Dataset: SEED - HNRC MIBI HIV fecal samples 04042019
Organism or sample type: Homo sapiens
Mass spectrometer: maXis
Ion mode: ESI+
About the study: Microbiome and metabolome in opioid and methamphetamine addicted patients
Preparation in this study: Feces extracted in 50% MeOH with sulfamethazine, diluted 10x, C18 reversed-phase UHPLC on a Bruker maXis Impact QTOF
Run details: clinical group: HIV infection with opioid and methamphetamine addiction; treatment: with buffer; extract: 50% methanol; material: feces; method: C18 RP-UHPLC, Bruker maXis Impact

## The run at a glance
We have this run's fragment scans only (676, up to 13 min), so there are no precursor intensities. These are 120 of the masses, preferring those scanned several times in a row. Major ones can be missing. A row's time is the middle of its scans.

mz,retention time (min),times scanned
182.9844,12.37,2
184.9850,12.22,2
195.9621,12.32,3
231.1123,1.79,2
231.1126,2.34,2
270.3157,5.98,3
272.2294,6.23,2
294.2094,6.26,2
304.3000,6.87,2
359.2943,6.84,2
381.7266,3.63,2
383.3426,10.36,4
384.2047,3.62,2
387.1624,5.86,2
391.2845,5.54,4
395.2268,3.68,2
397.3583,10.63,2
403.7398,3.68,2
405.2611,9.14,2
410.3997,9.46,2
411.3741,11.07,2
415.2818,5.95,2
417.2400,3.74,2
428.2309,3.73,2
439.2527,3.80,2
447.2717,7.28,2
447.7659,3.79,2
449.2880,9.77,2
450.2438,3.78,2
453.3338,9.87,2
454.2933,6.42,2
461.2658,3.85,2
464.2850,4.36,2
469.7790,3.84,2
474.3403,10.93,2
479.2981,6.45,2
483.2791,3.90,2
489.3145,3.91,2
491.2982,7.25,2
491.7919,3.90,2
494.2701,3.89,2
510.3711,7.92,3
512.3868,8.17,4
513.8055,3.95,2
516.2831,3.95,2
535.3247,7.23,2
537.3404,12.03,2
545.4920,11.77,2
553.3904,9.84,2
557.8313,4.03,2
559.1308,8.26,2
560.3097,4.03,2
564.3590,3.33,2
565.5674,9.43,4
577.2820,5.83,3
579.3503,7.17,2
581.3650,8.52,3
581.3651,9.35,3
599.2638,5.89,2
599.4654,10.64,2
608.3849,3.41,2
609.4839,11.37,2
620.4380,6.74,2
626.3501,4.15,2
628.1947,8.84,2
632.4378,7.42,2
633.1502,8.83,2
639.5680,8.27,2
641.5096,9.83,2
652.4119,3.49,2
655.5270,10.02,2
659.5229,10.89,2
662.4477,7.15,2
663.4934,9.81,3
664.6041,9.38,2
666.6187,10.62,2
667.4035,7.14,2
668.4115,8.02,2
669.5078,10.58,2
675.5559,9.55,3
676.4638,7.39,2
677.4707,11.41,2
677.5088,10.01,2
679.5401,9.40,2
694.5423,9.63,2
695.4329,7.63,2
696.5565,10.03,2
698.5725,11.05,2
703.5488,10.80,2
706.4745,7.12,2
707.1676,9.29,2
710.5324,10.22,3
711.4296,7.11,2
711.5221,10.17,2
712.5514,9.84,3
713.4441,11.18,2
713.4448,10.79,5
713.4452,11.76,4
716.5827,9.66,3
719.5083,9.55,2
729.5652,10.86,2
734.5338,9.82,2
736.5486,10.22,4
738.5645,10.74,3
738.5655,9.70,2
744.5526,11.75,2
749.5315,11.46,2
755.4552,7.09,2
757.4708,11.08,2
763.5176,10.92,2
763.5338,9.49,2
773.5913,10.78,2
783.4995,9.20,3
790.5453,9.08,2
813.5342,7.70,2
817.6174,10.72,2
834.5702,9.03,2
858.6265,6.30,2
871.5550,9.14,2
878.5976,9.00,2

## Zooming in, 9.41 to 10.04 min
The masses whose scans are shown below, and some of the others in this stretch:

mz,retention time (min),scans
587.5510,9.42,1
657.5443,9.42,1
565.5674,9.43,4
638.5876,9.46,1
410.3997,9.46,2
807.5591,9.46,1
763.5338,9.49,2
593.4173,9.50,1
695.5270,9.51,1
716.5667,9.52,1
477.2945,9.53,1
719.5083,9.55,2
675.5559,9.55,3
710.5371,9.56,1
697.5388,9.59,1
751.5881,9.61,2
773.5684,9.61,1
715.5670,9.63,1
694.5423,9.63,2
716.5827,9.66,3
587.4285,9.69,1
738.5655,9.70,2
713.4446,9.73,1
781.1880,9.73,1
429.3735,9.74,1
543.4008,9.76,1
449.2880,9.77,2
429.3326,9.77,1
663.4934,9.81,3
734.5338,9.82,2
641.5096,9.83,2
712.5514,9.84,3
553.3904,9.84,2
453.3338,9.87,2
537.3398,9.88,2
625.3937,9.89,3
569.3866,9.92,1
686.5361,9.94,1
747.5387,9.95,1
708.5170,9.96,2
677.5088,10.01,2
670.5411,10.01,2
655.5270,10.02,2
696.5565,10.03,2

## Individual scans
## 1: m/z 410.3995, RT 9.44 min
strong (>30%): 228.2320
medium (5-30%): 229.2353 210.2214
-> Ion formula C26H52NO2+; adduct and structure open. Class: Fatty Acyls.
Assigned peaks:
- 228.2320 C14H30NO+
- 210.2214 C14H28N+

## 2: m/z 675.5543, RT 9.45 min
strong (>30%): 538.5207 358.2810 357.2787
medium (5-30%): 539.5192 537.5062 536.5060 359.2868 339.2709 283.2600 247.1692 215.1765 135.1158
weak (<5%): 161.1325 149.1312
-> Best ion formula, uncertain: C42H75O6+. This scan alone may not settle the call.

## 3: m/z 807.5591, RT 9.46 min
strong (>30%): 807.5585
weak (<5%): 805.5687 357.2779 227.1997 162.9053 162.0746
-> Ion formula C44H80NaO11+; adduct and structure open. This ion alone may not settle the call.

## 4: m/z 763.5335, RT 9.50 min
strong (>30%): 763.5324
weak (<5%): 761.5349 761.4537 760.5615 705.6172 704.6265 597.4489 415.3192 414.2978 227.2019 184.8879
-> Ion formula C42H76NaO10+; adduct and structure open. This ion alone may not settle the call.

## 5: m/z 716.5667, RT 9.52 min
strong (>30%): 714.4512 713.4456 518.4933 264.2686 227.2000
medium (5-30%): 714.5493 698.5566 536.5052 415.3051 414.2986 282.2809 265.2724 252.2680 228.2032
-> Probably HexCer 34:1;O3, C40H77NO9, as [M+H]+.
Assigned peaks:
- 698.5566 C40H76NO8+
- 518.4933 C34H64NO2+
- 415.3051 C23H43O6+
- 264.2686 C18H34N+
- 252.2680 C17H34N+
- 227.2000 C14H27O2+

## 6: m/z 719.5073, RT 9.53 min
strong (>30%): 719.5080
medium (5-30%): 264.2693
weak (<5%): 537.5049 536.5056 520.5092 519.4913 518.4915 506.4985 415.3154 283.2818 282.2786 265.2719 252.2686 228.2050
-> Ion formula C40H72NaO9+; adduct and structure open. This ion alone may not settle the call.

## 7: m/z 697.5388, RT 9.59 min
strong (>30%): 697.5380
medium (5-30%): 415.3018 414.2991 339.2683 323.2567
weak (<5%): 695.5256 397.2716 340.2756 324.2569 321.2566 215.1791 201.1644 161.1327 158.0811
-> Best ion formula, uncertain: C44H73O6+. This ion alone may not settle the call.

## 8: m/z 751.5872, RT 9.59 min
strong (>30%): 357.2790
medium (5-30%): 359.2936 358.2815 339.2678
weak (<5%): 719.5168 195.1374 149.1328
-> Best ion formula, uncertain: C48H79O6+.

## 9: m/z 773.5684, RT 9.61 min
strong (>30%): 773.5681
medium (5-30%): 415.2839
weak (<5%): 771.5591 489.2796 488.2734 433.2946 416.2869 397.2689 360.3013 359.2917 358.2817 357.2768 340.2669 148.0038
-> [M+Na]+ of C48H78O6; a weak lead is CC(CCC(=O)O)C1CCC2C3CCC4CC(OC(=O)CCC(C)C5CCC6C7CCC8CC(O)CCC8(C)C7CC(O)C56C)CCC4(C)C3CCC12C or something close to it. This ion alone may not settle the call.
Assigned peaks:
- 773.5681 C48H78NaO6+ (precursor)
- 433.2946 C26H41O5+
- 415.2839 C26H39O4+
- 397.2689 C24H38NaO3+
- 360.3013 C24H40O2+•
- 359.2917 C22H40NaO2+
- 357.2768 C24H37O2+

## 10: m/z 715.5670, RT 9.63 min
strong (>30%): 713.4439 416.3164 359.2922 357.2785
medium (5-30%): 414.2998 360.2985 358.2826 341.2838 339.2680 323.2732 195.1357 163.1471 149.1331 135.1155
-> Fragments with one fitting formula: 163.1471 C12H19+.

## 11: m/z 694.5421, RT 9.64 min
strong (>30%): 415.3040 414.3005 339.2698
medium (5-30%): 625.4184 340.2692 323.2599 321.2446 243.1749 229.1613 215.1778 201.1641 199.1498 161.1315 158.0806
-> Fragments with one fitting formula: 161.1315 C12H17+, 158.0806 C7H12NO3+.

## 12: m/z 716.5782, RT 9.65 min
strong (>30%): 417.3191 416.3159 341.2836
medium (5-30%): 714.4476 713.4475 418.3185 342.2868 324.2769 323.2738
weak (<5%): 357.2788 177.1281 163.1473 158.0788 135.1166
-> C44H78NO6+; most likely C44H77NO6 as [M+H]+. No structure assigned. Class: Steroids and steroid derivatives.
Assigned peaks:
- 416.3159 C26H42NO3+
- 357.2788 C24H37O2+
- 341.2836 C24H37O+
- 163.1473 C12H19+
- 135.1166 C10H15+
Structure candidates for C44H77NO6 [M+H]+, most likely first:
- CCCCCCC(O)CCCCCCCCCCC(=O)OC1CCC2(C)C(CCC3C2CCC2(C)C(C(C)CCC(=O)NCC(=O)O)CCC32)C1 (in silico) (17%)
- other (83%)

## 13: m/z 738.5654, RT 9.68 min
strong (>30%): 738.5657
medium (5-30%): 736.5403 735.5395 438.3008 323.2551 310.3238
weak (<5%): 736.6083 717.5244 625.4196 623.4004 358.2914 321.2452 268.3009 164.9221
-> Comes out with scan 12, and together they fit one molecule, C44H77NO6, as [M+H]+ there and [M+Na]+ here. The ion is then C44H77NNaO6+.

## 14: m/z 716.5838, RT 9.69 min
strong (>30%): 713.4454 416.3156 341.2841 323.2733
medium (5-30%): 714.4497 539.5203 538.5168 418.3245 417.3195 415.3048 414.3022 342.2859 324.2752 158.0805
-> Best ion formula, uncertain: C44H78NO6+.
Assigned peaks:
- 538.5168 C34H68NO3+
- 416.3156 C26H42NO3+
- 341.2841 C24H37O+
- 323.2733 C24H35+
- 158.0805 C7H12NO3+
Structure candidates for C44H77NO6 [M+H]+, most likely first:
- CCCCCCC(O)CCCCCCCCCCC(=O)OC1CCC2(C)C(CCC3C2CCC2(C)C(C(C)CCC(=O)NCC(=O)O)CCC32)C1 (in silico) (18%)
- other (82%)

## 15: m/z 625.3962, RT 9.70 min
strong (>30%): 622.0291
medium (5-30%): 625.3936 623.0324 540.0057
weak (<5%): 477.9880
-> Best ion formula, uncertain: C34H57O10+. The call may need more than this one scan. Some main peaks are unassigned, so the spectrum may be mixed.

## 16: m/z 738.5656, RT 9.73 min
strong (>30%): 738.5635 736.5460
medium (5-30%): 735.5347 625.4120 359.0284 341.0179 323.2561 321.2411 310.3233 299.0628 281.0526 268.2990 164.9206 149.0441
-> Elutes with scan 12, and together they fit one molecule, C44H77NO6, as [M+H]+ there and [M+Na]+ here. From this scan alone: Fragments with one fitting formula: 149.0441 C5H9O5+.

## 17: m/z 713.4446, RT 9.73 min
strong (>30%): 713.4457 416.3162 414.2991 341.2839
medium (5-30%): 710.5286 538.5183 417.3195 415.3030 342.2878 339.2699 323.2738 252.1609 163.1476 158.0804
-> Fragments with one fitting formula: 163.1476 C12H19+, 158.0804 C7H12NO3+.

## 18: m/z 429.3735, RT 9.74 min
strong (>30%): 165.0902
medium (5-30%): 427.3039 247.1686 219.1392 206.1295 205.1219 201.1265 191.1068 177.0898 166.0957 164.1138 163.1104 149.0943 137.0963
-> C29H49O2+; most likely C29H48O2 as [M+H]+. No structure assigned.
Assigned peaks:
- 247.1686 C16H23O2+
- 205.1219 C13H17O2+
- 201.1265 C14H17O+
- 191.1068 C12H15O2+
- 177.0898 C11H13O2+
- 165.0902 C10H13O2+
- 163.1104 C11H15O+
- 137.0963 C9H13O+

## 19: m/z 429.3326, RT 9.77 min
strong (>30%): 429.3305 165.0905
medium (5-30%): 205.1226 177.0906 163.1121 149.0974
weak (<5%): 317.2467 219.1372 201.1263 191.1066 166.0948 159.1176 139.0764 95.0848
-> Fragments with one fitting formula: 95.0848 C7H11+. Tentative formulas, best first: C23H45N2O5+, score 0.30.

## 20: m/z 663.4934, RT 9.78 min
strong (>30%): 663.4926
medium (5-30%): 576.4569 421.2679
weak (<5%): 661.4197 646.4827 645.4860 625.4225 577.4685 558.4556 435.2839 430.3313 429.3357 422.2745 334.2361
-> Ion formula C36H68N2NaO7+; adduct and structure open.

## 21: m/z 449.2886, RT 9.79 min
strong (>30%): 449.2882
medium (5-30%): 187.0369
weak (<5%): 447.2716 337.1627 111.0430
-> Best ion formula, uncertain: C24H42NaO6+. This ion alone may not settle the call.
Assigned peaks:
- 449.2882 C24H42NaO6+ (precursor)
- 111.0430 C6H7O2+

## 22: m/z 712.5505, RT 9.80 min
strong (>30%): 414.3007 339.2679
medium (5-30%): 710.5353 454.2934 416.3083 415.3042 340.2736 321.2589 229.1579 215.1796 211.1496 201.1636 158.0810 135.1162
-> Ion formula C44H74NO6+; adduct and structure open.

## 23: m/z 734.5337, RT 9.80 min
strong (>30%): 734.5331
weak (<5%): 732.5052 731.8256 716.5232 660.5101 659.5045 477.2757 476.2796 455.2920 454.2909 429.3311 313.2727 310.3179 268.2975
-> Best ion formula, uncertain: C44H73NNaO6+. This scan alone may not settle the call.

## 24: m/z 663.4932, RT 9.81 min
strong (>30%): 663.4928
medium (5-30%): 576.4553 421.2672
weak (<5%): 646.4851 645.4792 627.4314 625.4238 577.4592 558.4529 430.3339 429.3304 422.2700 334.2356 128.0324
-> [M+Na]+ of C36H68N2O7; a weak lead is Topostin D (D640), CCCCCCCCCCCCCC(CC(=O)NCC(=O)NC(CO)C(=O)O)OC(=O)CCCCCCCCCCCC(C)C or something close to it.

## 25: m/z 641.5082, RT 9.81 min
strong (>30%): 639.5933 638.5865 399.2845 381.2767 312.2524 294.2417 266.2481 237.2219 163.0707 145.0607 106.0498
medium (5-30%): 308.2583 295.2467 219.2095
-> Appears at about the same time as scan 24, and the two masses fit one molecule, C36H68N2O7, as [M+Na]+ there and [M+H]+ here. So this ion is probably C36H69N2O7+.

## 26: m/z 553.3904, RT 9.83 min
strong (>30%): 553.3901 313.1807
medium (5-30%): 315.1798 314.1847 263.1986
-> C30H58NaO5S+; most likely C30H58O5S as [M+Na]+. No structure assigned.
Assigned peaks:
- 553.3901 C30H58NaO5S+ (precursor)
- 313.1807 C15H30NaO3S+
Structure candidates for C30H58O5S [M+Na]+, most likely first:
- Didodecyl 3,3'-sulphinylbispropionate, CCCCCCCCCCCCOC(=O)CC[S+]([O-])CCC(=O)OCCCCCCCCCCCC (37%)
- other (63%)

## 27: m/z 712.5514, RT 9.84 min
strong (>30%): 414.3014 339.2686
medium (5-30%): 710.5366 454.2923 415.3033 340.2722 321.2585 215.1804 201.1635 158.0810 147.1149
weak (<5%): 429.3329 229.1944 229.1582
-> Ion formula C44H74NO6+; adduct and structure open.

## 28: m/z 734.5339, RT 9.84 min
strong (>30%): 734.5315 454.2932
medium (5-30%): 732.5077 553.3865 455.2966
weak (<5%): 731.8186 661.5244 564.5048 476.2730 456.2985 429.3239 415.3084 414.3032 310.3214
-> C44H73NNaO6+; most likely C44H73NO6 as [M+Na]+. No structure assigned. Class: Steroids and steroid derivatives. This scan alone may not settle the call.
Assigned peaks:
- 734.5315 C44H73NNaO6+ (precursor)
- 454.2932 C28H40NO4+
Structure candidates for C44H73NO6 [M+Na]+, most likely first:
- CCCCCC=CCC=CCCCCCCCC(=O)OC1CCC2(C)C(CCC3C2CC(O)C2(C)C(C(C)CCC(=O)NCC(=O)O)CCC32)C1 (39%)
- CCCCCC=CCC=CCCCCCCCC(=O)OC1CCC2(C)C(C1)CC(O)C1C2CCC2(C)C(C(C)CCC(=O)NCC(=O)O)CCC12 (in silico) (5%)
- other (56%)

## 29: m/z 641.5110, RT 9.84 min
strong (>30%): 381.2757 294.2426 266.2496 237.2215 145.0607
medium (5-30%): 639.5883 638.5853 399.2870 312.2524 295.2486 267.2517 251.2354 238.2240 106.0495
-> Appears at about the same time as scan 24, and the two masses fit one molecule, C36H68N2O7, as [M+Na]+ there and [M+H]+ here. So this ion is probably C36H69N2O7+.
Assigned peaks:
- 312.2524 C18H34NO3+
- 294.2426 C18H32NO2+
- 251.2354 C17H31O+
- 237.2215 C16H29O+
- 145.0607 C5H9N2O3+
- 106.0495 C3H8NO3+
Structure candidates for C36H68N2O7 [M+H]+, most likely first:
- Topostin D (D640), CCCCCCCCCCCCCC(CC(=O)NCC(=O)NC(CO)C(=O)O)OC(=O)CCCCCCCCCCCC(C)C (21%)
- CC(C)CCCCCCCCCCCC(=O)OC(CCCCCCCCCCC(C)C)CC(=O)NCC(=O)NC(CO)C(=O)O (20%)
- NAGlySer 15:0/16:0, CCCCCCCCCCCCCCC(=O)OC(CCCCCCCC)CCCCCCC(=O)NCC(=O)NC(CO)C(=O)O (13%)
- other (46%)

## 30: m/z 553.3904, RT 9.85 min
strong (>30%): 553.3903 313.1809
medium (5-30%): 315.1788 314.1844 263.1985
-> C30H58NaO5S+; most likely C30H58O5S as [M+Na]+. No structure assigned.
Assigned peaks:
- 553.3903 C30H58NaO5S+ (precursor)
- 313.1809 C15H30NaO3S+
Structure candidates for C30H58O5S [M+Na]+, most likely first:
- Didodecyl 3,3'-sulphinylbispropionate, CCCCCCCCCCCCOC(=O)CC[S+]([O-])CCC(=O)OCCCCCCCCCCCC (37%)
- other (63%)

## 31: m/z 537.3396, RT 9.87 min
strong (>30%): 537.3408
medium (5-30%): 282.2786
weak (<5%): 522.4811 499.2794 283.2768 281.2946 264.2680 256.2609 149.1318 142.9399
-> Best ion formula, uncertain: C28H50NaO8+. This ion alone may not settle the call.

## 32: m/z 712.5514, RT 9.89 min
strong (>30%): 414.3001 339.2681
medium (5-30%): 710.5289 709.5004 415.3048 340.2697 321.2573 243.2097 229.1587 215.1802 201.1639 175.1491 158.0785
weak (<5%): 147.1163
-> Elutes with scan 28, and the two masses fit one molecule, C44H73NO6, as [M+Na]+ there and [M+H]+ here. [M+H]+ of C44H73NO6; a weak lead is CCCCCC=CCC=CCCCCCCCC(=O)OC1CCC2(C)C(CCC3C2CC(O)C2(C)C(C(C)CCC(=O)NCC(=O)O)CCC32)C1 or something close to it. Class: Steroids and steroid derivatives.
Assigned peaks:
- 414.3001 C26H40NO3+
- 339.2681 C24H35O+
- 321.2573 C24H33+
- 243.2097 C18H27+
- 229.1587 C16H21O+
- 201.1639 C15H21+
- 147.1163 C11H15+

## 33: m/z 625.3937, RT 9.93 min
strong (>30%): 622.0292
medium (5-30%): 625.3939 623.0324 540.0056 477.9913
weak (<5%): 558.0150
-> Best ion formula, uncertain: C32H58NaO10+. This ion alone may not settle the call. Some main peaks are unassigned, so the spectrum may be mixed.

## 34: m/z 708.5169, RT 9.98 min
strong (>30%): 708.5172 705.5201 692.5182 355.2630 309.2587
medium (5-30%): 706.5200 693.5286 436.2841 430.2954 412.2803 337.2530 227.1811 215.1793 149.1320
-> Ion formula C42H71NNaO6+; adduct and structure open. This ion alone may not settle the call.

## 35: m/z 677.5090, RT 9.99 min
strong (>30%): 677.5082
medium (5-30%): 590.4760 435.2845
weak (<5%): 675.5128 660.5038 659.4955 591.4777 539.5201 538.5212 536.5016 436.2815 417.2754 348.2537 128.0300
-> Best ion formula, uncertain: C37H70N2NaO7+. This scan alone may not settle the call.

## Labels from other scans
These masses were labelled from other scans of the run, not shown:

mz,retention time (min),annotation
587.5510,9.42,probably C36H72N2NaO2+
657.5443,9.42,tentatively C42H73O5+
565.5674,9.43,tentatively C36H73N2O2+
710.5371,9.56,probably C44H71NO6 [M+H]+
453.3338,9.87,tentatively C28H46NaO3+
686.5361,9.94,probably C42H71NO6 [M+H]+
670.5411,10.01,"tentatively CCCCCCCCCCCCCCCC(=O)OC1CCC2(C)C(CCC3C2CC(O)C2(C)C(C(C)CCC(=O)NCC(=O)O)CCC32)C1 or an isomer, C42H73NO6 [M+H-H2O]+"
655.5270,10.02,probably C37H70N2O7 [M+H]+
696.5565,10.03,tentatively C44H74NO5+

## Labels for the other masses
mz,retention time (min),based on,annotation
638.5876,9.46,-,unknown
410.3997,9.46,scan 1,C26H52NO2+
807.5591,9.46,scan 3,probably C44H80NaO11+
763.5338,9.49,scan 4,probably C42H76NaO10+
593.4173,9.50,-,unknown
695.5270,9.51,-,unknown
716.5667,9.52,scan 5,"likely HexCer 34:1;O3, C40H77NO9 [M+H]+"
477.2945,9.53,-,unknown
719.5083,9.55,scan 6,probably C40H72NaO9+
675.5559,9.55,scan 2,tentatively C42H75O6+
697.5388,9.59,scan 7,tentatively C44H73O6+
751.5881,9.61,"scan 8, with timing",probably [M+H]+ of the molecule that gives 773.5684 (C48H78O6)
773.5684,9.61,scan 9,"tentatively CC(CCC(=O)O)C1CCC2C3CCC4CC(OC(=O)CCC(C)C5CCC6C7CCC8CC(O)CCC8(C)C7CC(O)C56C)CCC4(C)C3CCC12C or an isomer, C48H78O6 [M+Na]+"
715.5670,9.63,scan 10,unknown
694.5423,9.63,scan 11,unknown
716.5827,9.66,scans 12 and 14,probably C44H77NO6 [M+H]+
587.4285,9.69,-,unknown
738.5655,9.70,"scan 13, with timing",probably [M+Na]+ of the molecule that gives 716.5827 (C44H77NO6)
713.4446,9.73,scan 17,unknown
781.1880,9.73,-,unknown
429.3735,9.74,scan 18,probably C29H48O2 [M+H]+
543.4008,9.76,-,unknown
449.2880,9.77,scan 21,tentatively C24H42NaO6+
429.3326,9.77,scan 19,unknown
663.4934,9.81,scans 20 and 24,"tentatively Topostin D (D640) or an isomer, C36H68N2O7 [M+Na]+"
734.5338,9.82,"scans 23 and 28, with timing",probably [M+Na]+ of the molecule that gives 712.5514 (C44H73NO6)
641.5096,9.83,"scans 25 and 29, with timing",probably [M+H]+ of the molecule that gives 663.4934 (tentatively Topostin D (D640) or an isomer)
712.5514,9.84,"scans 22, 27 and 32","tentatively CCCCCC=CCC=CCCCCCCCC(=O)OC1CCC2(C)C(CCC3C2CC(O)C2(C)C(C(C)CCC(=O)NCC(=O)O)CCC32)C1 or an isomer, C44H73NO6 [M+H]+"
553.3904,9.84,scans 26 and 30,probably C30H58O5S [M+Na]+
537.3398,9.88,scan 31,tentatively C28H50NaO8+
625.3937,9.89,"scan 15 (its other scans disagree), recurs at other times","tentatively C34H57O10+ (the spectrum may be mixed) (perhaps background, or a peak's tail)"
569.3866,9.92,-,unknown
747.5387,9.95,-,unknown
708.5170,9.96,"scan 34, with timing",probably [M+Na]+ of the molecule that gives 686.5361 (C42H71NO6)
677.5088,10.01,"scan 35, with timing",probably [M+Na]+ of the molecule that gives 655.5270 (C37H70N2O7)

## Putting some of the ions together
- At 9.61 min, 2 masses probably come from one molecule, tentatively CC(CCC(=O)O)C1CCC2C3CCC4CC(OC(=O)CCC(C)C5CCC6C7CCC8CC(O)CCC8(C)C7CC(O)C56C)CCC4(C)C3CCC12C or an isomer (C48H78O6): 773.5684 [M+Na]+ and 751.5881 [M+H]+.
- At 9.66 min, 2 masses probably come from one molecule, C44H77NO6: 716.5827 [M+H]+ and 738.5655 [M+Na]+.
- At 9.81 min, 2 masses probably come from one molecule, tentatively Topostin D (D640) or an isomer (C36H68N2O7): 663.4934 [M+Na]+ and 641.5096 [M+H]+.
- At 9.84 min, 2 masses probably come from one molecule, tentatively CCCCCC=CCC=CCCCCCCCC(=O)OC1CCC2(C)C(CCC3C2CC(O)C2(C)C(C(C)CCC(=O)NCC(=O)O)CCC32)C1 or an isomer (C44H73NO6): 712.5514 [M+H]+ and 734.5338 [M+Na]+.
- At 9.94 min, 2 masses probably come from one molecule, C42H71NO6: 686.5361 [M+H]+ and 708.5170 [M+Na]+.
- At 10.02 min, 2 masses probably come from one molecule, C37H70N2O7: 655.5270 [M+H]+ and 677.5088 [M+Na]+.